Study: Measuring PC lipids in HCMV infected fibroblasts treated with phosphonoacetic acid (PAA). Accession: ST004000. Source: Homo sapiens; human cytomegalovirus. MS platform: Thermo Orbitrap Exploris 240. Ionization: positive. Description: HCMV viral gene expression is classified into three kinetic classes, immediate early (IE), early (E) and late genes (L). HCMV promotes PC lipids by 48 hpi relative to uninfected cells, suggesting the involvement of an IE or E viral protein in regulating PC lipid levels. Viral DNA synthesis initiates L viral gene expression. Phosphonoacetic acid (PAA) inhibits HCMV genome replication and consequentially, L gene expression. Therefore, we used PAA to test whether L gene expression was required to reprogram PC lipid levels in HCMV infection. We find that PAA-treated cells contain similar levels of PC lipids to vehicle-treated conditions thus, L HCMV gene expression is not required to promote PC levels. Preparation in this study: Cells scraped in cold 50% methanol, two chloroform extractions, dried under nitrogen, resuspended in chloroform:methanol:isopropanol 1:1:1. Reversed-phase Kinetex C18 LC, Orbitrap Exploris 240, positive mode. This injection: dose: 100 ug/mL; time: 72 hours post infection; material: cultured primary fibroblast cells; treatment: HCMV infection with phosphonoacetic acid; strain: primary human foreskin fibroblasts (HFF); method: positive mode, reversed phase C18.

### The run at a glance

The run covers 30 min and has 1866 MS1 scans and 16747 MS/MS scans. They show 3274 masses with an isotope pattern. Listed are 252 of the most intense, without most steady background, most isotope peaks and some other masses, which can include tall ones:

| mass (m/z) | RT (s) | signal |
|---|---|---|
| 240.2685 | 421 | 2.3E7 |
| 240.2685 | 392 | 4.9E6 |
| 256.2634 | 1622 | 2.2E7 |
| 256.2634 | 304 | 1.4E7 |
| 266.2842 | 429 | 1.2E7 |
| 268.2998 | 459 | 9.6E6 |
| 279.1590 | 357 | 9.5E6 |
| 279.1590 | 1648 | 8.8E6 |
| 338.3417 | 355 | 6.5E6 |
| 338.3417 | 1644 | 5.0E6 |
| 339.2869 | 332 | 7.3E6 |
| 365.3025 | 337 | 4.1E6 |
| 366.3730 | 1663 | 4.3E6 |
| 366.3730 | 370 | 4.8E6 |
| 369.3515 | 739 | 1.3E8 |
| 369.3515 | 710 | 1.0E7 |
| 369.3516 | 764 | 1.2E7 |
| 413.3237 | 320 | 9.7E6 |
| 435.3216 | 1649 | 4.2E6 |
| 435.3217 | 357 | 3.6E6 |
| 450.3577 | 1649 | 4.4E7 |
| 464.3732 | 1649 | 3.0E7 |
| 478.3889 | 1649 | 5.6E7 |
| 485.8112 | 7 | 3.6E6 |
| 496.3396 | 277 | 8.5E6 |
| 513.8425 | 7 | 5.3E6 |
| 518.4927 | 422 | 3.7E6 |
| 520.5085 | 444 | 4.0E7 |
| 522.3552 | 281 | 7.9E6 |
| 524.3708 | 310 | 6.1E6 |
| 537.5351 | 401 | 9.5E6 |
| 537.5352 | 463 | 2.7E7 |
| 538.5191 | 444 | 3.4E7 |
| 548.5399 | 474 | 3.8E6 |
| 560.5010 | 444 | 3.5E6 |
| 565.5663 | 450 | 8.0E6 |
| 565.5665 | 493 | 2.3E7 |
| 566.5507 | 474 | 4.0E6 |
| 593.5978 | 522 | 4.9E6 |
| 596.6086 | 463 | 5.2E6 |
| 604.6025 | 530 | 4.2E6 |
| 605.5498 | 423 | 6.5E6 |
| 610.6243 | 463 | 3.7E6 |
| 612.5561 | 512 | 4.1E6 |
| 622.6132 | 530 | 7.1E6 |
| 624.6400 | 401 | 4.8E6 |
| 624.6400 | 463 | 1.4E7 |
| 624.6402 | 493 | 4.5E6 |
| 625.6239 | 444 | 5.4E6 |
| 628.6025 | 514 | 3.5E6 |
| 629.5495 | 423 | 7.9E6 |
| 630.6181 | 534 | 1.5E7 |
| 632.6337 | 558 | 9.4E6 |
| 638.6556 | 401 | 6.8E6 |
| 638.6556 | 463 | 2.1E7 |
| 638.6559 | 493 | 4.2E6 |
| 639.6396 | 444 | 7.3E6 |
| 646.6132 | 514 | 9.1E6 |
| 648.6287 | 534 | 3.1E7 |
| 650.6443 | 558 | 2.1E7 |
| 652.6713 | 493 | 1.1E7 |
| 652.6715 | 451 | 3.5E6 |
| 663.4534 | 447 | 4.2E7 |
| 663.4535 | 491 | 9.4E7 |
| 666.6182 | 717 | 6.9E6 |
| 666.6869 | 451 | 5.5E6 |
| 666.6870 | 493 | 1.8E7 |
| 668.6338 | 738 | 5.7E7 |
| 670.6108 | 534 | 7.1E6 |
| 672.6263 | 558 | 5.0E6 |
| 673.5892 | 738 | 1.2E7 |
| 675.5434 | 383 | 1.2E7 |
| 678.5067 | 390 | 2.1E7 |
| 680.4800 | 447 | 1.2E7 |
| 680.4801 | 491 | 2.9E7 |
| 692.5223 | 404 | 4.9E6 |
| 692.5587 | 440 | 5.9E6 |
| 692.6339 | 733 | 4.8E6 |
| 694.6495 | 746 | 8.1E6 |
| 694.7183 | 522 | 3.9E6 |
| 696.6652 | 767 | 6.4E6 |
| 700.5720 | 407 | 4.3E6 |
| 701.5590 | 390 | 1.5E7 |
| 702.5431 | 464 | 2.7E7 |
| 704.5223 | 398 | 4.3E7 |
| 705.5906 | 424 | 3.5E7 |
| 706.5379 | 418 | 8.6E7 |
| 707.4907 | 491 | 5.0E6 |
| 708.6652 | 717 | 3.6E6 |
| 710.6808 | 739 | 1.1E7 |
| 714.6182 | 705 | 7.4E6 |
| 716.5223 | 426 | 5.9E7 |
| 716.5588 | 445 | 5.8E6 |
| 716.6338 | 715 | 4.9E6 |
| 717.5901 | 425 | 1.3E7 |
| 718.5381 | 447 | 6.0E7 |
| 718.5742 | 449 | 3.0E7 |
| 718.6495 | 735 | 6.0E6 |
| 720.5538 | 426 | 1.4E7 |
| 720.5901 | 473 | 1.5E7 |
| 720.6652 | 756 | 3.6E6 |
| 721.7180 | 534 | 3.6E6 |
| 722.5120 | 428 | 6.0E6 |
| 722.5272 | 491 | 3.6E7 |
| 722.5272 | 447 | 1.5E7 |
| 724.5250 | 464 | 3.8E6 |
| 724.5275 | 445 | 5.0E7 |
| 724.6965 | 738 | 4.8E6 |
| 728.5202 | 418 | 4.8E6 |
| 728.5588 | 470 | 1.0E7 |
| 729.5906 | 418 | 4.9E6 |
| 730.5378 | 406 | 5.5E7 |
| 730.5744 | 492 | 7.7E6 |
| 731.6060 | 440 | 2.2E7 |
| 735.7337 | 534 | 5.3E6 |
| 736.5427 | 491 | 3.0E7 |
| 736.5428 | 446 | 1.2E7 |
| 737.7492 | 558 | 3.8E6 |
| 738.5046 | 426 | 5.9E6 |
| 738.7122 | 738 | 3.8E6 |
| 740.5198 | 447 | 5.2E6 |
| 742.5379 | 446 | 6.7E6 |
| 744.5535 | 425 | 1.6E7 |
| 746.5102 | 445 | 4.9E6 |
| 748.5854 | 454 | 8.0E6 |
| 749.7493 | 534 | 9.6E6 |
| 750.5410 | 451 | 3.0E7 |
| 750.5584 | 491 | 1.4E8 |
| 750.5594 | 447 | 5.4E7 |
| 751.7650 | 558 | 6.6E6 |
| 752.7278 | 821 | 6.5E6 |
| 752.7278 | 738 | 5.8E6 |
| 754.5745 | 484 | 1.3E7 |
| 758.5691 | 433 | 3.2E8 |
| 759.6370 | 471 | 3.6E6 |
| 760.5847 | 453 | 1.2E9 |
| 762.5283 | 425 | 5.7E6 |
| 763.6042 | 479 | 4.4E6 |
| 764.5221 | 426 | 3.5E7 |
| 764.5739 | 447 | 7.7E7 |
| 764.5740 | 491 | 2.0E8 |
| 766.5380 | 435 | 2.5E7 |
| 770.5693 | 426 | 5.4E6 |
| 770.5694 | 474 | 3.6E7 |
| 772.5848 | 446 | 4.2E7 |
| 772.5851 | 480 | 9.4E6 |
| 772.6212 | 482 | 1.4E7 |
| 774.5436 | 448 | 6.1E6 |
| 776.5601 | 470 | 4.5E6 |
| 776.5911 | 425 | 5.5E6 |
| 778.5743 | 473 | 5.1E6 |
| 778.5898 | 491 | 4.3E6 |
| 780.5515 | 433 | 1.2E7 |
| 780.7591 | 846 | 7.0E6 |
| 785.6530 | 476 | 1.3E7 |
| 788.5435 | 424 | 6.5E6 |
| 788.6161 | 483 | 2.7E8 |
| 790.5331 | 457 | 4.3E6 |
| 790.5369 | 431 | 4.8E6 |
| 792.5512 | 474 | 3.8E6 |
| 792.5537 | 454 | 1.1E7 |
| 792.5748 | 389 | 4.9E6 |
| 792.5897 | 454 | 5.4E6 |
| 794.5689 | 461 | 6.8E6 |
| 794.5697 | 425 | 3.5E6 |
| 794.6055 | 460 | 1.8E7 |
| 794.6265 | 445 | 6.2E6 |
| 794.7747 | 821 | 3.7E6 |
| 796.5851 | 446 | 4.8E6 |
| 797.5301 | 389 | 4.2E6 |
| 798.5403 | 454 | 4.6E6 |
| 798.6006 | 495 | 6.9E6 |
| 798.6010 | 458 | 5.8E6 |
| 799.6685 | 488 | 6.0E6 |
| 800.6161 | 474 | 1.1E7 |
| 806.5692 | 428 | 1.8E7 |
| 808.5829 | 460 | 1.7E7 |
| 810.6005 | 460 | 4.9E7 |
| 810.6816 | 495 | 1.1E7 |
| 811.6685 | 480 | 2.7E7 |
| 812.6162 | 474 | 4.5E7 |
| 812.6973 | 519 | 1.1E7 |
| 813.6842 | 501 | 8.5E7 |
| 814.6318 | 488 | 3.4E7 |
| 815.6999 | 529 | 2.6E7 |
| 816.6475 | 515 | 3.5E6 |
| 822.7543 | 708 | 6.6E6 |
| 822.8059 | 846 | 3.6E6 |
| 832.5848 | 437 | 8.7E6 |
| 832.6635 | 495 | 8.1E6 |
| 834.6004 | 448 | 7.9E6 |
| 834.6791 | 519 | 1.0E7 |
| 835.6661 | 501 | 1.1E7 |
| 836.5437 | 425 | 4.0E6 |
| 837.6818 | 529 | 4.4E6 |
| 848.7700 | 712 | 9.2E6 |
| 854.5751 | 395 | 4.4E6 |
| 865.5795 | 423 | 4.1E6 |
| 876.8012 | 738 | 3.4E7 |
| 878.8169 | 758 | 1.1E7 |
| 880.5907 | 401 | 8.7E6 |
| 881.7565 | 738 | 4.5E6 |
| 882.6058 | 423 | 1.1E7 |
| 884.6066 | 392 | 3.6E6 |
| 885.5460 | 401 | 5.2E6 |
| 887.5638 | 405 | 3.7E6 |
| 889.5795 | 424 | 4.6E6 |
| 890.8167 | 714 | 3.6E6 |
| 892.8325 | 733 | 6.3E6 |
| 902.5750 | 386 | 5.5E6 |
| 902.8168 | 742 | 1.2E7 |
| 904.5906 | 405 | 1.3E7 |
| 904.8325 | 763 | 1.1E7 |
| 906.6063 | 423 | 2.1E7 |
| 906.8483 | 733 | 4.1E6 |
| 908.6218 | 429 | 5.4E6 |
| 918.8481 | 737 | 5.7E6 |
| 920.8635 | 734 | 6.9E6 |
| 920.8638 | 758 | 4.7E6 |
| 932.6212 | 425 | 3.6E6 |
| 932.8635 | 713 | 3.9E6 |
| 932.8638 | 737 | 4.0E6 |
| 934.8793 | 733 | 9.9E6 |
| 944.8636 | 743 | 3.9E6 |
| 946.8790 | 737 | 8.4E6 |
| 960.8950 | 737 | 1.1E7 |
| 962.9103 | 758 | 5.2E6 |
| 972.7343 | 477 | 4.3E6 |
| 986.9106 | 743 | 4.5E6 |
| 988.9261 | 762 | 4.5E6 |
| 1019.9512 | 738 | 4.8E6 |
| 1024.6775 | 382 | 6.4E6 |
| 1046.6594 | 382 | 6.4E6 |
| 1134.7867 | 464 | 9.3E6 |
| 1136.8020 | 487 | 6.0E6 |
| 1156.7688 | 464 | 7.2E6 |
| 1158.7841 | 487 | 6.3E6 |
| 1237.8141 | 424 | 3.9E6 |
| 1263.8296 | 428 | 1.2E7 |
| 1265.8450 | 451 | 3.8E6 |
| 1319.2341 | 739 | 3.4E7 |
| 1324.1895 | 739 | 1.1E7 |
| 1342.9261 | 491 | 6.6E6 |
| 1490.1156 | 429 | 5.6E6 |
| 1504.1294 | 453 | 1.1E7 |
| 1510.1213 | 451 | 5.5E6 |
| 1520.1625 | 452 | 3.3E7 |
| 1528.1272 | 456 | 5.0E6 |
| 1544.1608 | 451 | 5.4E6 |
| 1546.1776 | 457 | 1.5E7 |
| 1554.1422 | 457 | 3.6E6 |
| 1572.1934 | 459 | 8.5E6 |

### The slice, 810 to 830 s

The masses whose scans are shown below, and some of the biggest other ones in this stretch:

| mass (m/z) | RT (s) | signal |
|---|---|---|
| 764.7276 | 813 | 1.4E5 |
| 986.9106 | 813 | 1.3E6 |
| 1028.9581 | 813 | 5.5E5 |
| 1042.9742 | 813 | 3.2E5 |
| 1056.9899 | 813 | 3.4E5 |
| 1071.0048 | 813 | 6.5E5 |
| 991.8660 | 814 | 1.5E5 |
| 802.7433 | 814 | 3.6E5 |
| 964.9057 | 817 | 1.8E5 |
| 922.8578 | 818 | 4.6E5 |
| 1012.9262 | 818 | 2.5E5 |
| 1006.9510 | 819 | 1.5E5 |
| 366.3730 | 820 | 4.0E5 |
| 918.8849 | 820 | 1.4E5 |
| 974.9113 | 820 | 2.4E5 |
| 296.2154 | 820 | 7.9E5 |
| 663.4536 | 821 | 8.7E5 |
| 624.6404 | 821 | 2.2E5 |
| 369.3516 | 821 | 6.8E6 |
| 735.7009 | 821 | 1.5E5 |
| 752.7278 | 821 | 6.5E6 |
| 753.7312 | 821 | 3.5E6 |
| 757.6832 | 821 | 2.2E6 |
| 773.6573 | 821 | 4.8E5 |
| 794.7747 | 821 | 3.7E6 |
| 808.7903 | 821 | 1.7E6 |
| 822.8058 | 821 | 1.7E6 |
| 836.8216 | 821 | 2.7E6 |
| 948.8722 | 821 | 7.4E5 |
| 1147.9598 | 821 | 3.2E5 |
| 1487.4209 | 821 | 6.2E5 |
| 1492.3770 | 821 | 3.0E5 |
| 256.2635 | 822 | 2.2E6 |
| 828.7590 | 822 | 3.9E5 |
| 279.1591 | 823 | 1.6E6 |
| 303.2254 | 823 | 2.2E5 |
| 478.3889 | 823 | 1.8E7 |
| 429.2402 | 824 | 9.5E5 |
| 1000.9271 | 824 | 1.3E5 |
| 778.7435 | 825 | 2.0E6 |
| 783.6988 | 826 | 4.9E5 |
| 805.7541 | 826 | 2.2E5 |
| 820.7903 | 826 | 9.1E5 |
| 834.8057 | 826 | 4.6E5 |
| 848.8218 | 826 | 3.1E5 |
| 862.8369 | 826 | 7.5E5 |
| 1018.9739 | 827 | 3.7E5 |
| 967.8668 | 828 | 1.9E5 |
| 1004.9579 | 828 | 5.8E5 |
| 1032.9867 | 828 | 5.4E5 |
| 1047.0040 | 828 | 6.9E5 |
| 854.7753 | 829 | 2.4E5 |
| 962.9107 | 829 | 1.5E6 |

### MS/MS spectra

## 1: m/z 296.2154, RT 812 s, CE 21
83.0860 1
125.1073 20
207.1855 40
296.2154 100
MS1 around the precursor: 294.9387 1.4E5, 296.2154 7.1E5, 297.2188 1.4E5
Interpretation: Candidate ion formulas, none certain: C16H30N3S+, score 0.85. The first would be C16H29N3S as [M+H]+. Assuming C16H30N3S+: peaks explained: 207.1855 C13H23N2+, 125.1073 C7H13N2+.

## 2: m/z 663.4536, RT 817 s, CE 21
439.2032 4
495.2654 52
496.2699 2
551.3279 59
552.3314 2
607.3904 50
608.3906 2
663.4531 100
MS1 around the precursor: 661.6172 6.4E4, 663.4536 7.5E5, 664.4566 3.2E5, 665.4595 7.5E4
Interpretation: Likely Tris(2,4-di-tert-butylphenyl)phosphate, CC(C)(C)c1ccc(OP(=O)(Oc2ccc(C(C)(C)C)cc2C(C)(C)C)Oc2ccc(C(C)(C)C)cc2C(C)(C)C)c(C(C)(C)C)c1 (C42H63O4P, [M+H]+).
Structure candidates for C42H63O4P [M+H]+, most likely first: 0.81 Tris(2,4-di-tert-butylphenyl)phosphate, CC(C)(C)c1ccc(OP(=O)(Oc2ccc(C(C)(C)C)cc2C(C)(C)C)Oc2ccc(C(C)(C)C)cc2C(C)(C)C)c(C(C)(C)C)c1; 0.19 none of these
Annotated peaks: 663.4531 = C42H64O4P+ precursor; 607.3904 = C38H56O4P+ loss of C4H8; 551.3279 = C34H48O4P+; 495.2654 = C30H40O4P+; 439.2032 = C26H32O4P+

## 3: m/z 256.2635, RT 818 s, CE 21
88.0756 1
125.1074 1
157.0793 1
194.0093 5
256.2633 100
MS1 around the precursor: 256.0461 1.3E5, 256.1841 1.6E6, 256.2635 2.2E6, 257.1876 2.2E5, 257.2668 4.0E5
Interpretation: Composition C16H34NO+; not identified further. Possibly formed in the source.

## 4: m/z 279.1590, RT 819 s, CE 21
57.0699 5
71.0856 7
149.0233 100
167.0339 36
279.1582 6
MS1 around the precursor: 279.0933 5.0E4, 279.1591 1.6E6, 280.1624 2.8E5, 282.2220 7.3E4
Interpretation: [M+H]+ of C16H22O4; best candidate, uncertain: MEHP, CCCCC(CC)COC(=O)c1ccccc1C(=O)O.
Structure candidates for C16H22O4 [M+H]+, most likely first: 0.67 MEHP, CCCCC(CC)COC(=O)c1ccccc1C(=O)O; 0.04 Octyl hydrogen phthalate, CCCCCCCCOC(=O)c1ccccc1C(=O)O; 0.29 none of these
Annotated peaks: 279.1582 = C16H23O4+ precursor; 167.0339 = C8H7O4+; 149.0233 = C8H5O3+; 71.0856 = C5H11+; 57.0699 = C4H9+

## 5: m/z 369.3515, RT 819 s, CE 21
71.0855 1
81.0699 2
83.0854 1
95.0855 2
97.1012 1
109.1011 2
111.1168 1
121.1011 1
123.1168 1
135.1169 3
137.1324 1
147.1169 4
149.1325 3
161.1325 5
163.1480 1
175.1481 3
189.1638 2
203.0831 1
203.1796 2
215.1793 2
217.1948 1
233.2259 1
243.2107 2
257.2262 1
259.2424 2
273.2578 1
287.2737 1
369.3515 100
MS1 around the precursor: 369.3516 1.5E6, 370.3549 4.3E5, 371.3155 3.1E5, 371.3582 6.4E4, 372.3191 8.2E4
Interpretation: Composition C27H45+; not identified further. Class: Steroids and steroid derivatives. Possibly formed in the source.
Annotated peaks: 369.3515 = C27H45+ precursor; 287.2737 = C21H35+ loss of C6H10; 273.2578 = C20H33+ loss of C7H12; 259.2424 = C19H31+; 257.2262 = C19H29+; 243.2107 = C18H27+; 233.2259 = C17H29+; 217.1948 = C16H25+; 215.1793 = C16H23+; 203.1796 = C15H23+; 189.1638 = C14H21+; 175.1481 = C13H19+; 163.1480 = C12H19+; 161.1325 = C12H17+; 149.1325 = C11H17+; 147.1169 = C11H15+; 137.1324 = C10H17+; 135.1169 = C10H15+; 123.1168 = C9H15+; 121.1011 = C9H13+; 111.1168 = C8H15+; 109.1011 = C8H13+; 97.1012 = C7H13+; 95.0855 = C7H11+; 83.0854 = C6H11+; 81.0699 = C6H9+; 71.0855 = C5H11+

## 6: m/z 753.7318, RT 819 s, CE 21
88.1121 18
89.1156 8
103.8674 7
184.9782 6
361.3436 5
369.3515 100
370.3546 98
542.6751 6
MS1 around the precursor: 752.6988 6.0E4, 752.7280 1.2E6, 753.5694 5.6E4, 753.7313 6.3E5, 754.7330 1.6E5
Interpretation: A weak lead: CE 24:1, C51H90O2, [M+NH4]+. What was isolated is the M+1 isotope of that ion.

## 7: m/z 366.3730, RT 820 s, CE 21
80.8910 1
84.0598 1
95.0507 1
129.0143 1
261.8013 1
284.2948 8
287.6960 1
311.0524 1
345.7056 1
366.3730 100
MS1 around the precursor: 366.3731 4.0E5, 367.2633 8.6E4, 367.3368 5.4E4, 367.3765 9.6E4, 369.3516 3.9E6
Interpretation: Best ion formula, uncertain: C24H48NO+.
Structure candidates for C24H47NO [M+H]+, most likely first: 0.14 N-cyclohexyloctadecanamide, CCCCCCCCCCCCCCCCCC(=O)NC1CCCCC1; 0.86 none of these
Annotated peaks: 366.3730 = C24H48NO+ precursor; 284.2948 = C18H38NO+ loss of C6H10

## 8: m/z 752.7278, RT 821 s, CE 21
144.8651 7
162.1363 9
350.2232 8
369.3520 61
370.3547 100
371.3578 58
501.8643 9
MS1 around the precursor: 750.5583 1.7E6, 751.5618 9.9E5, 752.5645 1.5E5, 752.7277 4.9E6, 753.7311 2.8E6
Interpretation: Fragments are those of a cholesteryl ester. Mass fits CE 24:1, C51H90O2, as [M+NH4]+.
Annotated peaks: 369.3520 = C27H45+

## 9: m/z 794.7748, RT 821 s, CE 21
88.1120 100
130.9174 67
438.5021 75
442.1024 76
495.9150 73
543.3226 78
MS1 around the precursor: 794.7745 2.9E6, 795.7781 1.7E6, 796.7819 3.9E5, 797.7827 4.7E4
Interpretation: Best ion formula, uncertain: C54H100NO2+. Much of the strong signal is not assigned to this ion.

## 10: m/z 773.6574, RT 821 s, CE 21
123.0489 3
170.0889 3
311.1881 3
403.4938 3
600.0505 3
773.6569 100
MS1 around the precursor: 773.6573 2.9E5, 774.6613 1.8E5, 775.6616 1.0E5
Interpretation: Elutes with scan 8, and together they fit one molecule, C51H90O2, as [M+NH4]+ there and [M+K]+ here. The ion is then C51H90KO2+.

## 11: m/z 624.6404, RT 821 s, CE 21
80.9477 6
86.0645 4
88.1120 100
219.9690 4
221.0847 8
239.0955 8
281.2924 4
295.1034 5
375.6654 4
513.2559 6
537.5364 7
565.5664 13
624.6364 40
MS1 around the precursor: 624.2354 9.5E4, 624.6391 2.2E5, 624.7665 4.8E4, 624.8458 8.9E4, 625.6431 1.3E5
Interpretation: Candidate ion formulas, none certain: C39H82N3O2+, score 0.17. The spectrum may be mixed.

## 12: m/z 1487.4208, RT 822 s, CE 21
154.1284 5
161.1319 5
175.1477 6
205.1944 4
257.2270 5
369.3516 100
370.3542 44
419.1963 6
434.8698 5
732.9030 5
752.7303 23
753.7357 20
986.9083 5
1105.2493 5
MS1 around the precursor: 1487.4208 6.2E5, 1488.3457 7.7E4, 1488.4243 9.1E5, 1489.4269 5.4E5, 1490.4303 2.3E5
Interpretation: Elutes with scan 8, and together they fit one molecule, C51H90O2, as [M+NH4]+ there and [2M+NH4]+ here. A weak lead: CE 24:1, C51H90O2, [2M+NH4]+. Another ion of the same compound would help confirm this.
Annotated peaks: 369.3516 = C27H45+; 257.2270 = C19H29+; 205.1944 = C15H25+; 175.1477 = C13H19+; 161.1319 = C12H17+

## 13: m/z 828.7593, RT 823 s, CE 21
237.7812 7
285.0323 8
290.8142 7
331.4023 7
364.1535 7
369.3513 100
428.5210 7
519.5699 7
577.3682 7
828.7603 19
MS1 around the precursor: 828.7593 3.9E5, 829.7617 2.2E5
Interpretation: Likely formula C57H94O2 ([M+NH4]+, ion C57H98NO2+).
Annotated peaks: 828.7603 = C57H98NO2+ precursor; 369.3513 = C27H45+

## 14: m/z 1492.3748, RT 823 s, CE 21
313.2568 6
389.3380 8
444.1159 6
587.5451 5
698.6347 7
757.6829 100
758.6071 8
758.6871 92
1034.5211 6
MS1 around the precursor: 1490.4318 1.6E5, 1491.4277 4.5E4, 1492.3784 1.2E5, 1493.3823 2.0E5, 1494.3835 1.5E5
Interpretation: Appears at about the same time as scan 8, and together they fit one molecule, C51H90O2, as [M+NH4]+ there and [2M+Na]+ here. That would make the ion C102H180NaO4+.

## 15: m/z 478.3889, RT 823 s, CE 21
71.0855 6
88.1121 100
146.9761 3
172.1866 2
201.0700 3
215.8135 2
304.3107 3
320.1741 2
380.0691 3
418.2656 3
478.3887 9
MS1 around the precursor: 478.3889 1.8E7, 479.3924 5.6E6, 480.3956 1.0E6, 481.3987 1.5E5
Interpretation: Best ion formula, uncertain: C29H52NO4+.
Annotated peaks: 478.3887 = C29H52NO4+ precursor; 88.1121 = C5H14N+; 71.0855 = C5H11+

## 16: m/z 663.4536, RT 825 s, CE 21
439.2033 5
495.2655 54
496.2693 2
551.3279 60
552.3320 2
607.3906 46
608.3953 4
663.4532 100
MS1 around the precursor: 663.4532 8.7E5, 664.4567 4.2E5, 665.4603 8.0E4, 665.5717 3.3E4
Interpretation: Likely Tris(2,4-di-tert-butylphenyl)phosphate, CC(C)(C)c1ccc(OP(=O)(Oc2ccc(C(C)(C)C)cc2C(C)(C)C)Oc2ccc(C(C)(C)C)cc2C(C)(C)C)c(C(C)(C)C)c1 (C42H63O4P, [M+H]+).
Structure candidates for C42H63O4P [M+H]+, most likely first: 0.81 Tris(2,4-di-tert-butylphenyl)phosphate, CC(C)(C)c1ccc(OP(=O)(Oc2ccc(C(C)(C)C)cc2C(C)(C)C)Oc2ccc(C(C)(C)C)cc2C(C)(C)C)c(C(C)(C)C)c1; 0.19 none of these
Annotated peaks: 663.4532 = C42H64O4P+ precursor; 607.3906 = C38H56O4P+ loss of C4H8; 551.3279 = C34H48O4P+; 495.2655 = C30H40O4P+; 439.2033 = C26H32O4P+

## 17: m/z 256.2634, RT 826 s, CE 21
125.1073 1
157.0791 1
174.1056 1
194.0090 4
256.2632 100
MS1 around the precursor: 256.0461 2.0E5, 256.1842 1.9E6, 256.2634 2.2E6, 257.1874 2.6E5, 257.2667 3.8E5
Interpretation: Composition C16H34NO+; not identified further. Possibly formed in the source.

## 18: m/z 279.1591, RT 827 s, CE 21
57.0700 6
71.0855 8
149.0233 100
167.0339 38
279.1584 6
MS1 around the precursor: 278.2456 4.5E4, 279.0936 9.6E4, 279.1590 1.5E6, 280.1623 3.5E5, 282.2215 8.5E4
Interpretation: [M+H]+ of C16H22O4; best candidate, uncertain: MEHP, CCCCC(CC)COC(=O)c1ccccc1C(=O)O.
Structure candidates for C16H22O4 [M+H]+, most likely first: 0.67 MEHP, CCCCC(CC)COC(=O)c1ccccc1C(=O)O; 0.04 Octyl hydrogen phthalate, CCCCCCCCOC(=O)c1ccccc1C(=O)O; 0.29 none of these
Annotated peaks: 279.1584 = C16H23O4+ precursor; 167.0339 = C8H7O4+; 149.0233 = C8H5O3+; 71.0855 = C5H11+; 57.0700 = C4H9+

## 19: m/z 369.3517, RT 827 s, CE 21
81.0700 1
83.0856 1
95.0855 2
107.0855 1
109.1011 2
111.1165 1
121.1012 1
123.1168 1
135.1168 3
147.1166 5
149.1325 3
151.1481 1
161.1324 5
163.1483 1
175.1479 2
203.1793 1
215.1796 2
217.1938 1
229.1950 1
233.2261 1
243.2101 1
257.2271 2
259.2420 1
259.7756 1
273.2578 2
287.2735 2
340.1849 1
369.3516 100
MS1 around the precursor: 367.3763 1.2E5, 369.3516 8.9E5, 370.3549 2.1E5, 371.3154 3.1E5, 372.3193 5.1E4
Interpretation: Composition C27H45+; not identified further. Class: Steroids and steroid derivatives.
Annotated peaks: 369.3516 = C27H45+ precursor; 287.2735 = C21H35+ loss of C6H10; 273.2578 = C20H33+ loss of C7H12; 259.2420 = C19H31+; 257.2271 = C19H29+; 243.2101 = C18H27+; 233.2261 = C17H29+; 229.1950 = C17H25+; 215.1796 = C16H23+; 203.1793 = C15H23+; 175.1479 = C13H19+; 163.1483 = C12H19+; 161.1324 = C12H17+; 151.1481 = C11H19+; 149.1325 = C11H17+; 147.1166 = C11H15+; 135.1168 = C10H15+; 123.1168 = C9H15+; 121.1012 = C9H13+; 111.1165 = C8H15+; 109.1011 = C8H13+; 107.0855 = C8H11+; 95.0855 = C7H11+; 83.0856 = C6H11+; 81.0700 = C6H9+

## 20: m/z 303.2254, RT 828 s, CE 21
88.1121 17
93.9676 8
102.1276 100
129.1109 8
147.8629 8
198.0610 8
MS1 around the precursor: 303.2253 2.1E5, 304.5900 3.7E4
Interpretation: No annotation.

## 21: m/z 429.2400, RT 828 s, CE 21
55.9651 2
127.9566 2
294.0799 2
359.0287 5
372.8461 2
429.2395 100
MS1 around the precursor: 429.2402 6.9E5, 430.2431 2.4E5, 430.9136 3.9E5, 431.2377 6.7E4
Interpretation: Likely siloxane background ion. A better scan would help confirm this.

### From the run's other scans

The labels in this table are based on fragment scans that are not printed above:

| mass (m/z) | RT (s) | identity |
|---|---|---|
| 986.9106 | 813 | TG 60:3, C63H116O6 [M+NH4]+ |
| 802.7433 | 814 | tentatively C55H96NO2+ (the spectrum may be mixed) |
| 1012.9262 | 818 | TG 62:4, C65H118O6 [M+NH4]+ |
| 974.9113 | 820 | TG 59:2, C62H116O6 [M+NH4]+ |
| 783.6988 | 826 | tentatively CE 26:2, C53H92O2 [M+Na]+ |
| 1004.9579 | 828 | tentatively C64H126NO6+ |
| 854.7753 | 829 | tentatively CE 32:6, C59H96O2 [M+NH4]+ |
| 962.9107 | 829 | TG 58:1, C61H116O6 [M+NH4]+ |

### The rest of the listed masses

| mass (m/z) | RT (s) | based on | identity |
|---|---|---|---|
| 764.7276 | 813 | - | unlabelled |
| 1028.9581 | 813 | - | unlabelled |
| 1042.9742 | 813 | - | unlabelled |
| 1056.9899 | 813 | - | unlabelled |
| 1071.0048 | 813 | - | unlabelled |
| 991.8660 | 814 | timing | probably [M+Na]+ of the molecule that gives 986.9106 (TG 60:3) |
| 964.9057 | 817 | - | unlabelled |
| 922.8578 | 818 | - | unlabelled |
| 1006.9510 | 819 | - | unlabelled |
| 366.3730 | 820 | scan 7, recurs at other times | tentatively C24H48NO+ (perhaps background, or a peak's tail) |
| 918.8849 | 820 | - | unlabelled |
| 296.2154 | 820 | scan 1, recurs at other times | unlabelled (perhaps background, or a peak's tail) |
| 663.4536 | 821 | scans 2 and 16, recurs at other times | likely Tris(2,4-di-tert-butylphenyl)phosphate, C42H63O4P [M+H]+, usually a lab contaminant (perhaps background, or a peak's tail) |
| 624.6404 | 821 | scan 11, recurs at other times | unlabelled (perhaps background, or a peak's tail) |
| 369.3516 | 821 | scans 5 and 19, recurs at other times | C27H45+ (perhaps background, or a peak's tail) |
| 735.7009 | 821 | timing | probably [M+H]+ of the molecule that gives 752.7278 (CE 24:1) |
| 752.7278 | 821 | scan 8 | CE 24:1, C51H90O2 [M+NH4]+ |
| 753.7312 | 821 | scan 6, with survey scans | probably an isotope peak of 752.7278 |
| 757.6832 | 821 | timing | probably [M+Na]+ of the molecule that gives 752.7278 (CE 24:1) |
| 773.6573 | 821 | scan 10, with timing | probably [M+K]+ of the molecule that gives 752.7278 (CE 24:1) |
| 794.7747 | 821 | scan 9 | tentatively C54H100NO2+ (the spectrum may be mixed) |
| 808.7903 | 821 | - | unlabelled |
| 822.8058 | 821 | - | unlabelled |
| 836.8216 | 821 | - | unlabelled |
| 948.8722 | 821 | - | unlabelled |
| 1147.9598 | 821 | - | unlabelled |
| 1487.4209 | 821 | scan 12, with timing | probably [2M+NH4]+ of the molecule that gives 752.7278 (CE 24:1) |
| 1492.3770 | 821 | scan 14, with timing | probably [2M+Na]+ of the molecule that gives 752.7278 (CE 24:1) |
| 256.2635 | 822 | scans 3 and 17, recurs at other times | probably C16H34NO+ (perhaps background, or a peak's tail) |
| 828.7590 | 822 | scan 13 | probably C57H94O2 [M+NH4]+ |
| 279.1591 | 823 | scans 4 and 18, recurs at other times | tentatively MEHP, C16H22O4 [M+H]+, usually a lab contaminant (perhaps background, or a peak's tail) |
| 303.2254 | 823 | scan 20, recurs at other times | unlabelled (perhaps background, or a peak's tail) |
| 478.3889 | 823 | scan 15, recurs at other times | tentatively C29H52NO4+ (perhaps background, or a peak's tail) |
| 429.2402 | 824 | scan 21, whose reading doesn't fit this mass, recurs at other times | unlabelled (perhaps background, or a peak's tail) |
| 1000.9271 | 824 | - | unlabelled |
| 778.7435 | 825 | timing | probably [M+NH4]+ of the molecule that gives 783.6988 (tentatively CE 26:2) |
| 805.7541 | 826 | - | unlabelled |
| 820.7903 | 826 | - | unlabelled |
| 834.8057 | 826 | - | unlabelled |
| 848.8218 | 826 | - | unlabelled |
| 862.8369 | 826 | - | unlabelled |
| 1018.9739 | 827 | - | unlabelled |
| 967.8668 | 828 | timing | probably [M+Na]+ of the molecule that gives 962.9107 (TG 58:1) |
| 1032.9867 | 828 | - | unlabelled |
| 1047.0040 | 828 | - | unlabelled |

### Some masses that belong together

- At 813 s, 2 masses probably come from one molecule, TG 60:3 (C63H116O6): 986.9106 [M+NH4]+ and 991.8660 [M+Na]+.
- At 821 s, 6 masses probably come from one molecule, CE 24:1 (C51H90O2): 752.7278 [M+NH4]+, 735.7009 [M+H]+, 757.6832 [M+Na]+, 773.6573 [M+K]+, 1492.3770 [2M+Na]+ and 1487.4209 [2M+NH4]+.
- At 826 s, 2 masses probably come from one molecule, tentatively CE 26:2 (C53H92O2): 783.6988 [M+Na]+ and 778.7435 [M+NH4]+.
- At 829 s, 2 masses probably come from one molecule, TG 58:1 (C61H116O6): 962.9107 [M+NH4]+ and 967.8668 [M+Na]+.